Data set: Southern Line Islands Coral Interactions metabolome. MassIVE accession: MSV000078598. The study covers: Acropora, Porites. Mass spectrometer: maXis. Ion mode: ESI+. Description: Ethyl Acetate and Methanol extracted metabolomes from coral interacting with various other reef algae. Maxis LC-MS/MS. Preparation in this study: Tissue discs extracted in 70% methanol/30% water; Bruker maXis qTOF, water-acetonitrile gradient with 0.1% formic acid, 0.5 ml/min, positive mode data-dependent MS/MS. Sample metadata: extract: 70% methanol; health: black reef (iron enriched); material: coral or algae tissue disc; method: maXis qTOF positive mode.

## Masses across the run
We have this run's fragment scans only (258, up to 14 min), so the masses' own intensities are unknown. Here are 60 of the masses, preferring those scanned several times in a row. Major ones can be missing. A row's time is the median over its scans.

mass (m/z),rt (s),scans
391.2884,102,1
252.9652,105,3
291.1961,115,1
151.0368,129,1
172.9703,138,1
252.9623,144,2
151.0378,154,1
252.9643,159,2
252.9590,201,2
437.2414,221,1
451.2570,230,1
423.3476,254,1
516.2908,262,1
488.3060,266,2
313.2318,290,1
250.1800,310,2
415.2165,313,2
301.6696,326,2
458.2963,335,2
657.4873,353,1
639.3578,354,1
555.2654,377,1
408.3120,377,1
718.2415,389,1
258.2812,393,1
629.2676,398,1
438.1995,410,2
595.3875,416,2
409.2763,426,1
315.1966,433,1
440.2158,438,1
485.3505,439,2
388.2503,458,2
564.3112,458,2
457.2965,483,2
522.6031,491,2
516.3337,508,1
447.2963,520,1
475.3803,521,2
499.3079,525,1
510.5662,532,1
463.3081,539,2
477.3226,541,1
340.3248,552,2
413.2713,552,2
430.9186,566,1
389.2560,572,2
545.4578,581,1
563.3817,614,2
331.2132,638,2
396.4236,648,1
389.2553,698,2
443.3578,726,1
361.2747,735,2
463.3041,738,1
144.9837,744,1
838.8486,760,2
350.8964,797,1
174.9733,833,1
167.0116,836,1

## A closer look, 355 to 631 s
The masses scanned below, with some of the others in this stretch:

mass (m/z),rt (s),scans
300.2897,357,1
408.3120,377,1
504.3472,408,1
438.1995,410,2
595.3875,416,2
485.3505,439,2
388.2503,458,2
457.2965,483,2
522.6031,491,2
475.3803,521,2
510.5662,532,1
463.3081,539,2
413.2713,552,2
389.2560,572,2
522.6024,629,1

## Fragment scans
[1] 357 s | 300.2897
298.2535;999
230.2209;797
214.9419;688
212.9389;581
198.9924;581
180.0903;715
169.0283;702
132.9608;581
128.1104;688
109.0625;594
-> Tentative composition C18H38NO2+. Some main peaks are unassigned, so the spectrum may be mixed.

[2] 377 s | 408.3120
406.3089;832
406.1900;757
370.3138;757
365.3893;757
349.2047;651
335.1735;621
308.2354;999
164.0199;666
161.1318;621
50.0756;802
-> Tentative composition C24H42NO4+. Some main peaks are unassigned, so the spectrum may be mixed.

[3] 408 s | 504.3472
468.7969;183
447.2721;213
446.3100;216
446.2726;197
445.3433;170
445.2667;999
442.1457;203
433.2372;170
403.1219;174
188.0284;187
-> Tentative composition C26H51NO6P+. This ion alone may not settle the call. Some main peaks are unassigned, so the spectrum may be mixed.

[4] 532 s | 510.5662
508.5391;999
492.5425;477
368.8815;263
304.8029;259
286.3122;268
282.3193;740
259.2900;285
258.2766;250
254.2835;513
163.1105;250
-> Tentative composition C34H72NO+. The call may need more than this one scan.

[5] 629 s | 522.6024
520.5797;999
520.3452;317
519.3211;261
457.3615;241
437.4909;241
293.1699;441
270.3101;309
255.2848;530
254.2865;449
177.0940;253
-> Tentative composition C36H76N+. A better scan would help confirm this.

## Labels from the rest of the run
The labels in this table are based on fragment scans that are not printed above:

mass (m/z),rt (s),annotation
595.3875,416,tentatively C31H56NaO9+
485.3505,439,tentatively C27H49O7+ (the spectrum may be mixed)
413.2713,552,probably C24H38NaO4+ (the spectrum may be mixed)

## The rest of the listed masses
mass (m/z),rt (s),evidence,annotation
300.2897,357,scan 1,tentatively C18H38NO2+ (the spectrum may be mixed)
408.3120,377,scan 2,tentatively C24H42NO4+ (the spectrum may be mixed)
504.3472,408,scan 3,tentatively C26H51NO6P+ (the spectrum may be mixed)
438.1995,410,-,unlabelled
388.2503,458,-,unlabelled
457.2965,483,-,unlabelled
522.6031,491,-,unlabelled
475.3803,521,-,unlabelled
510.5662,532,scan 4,tentatively C34H72NO+
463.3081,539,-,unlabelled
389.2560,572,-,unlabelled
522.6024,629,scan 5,tentatively C36H76N+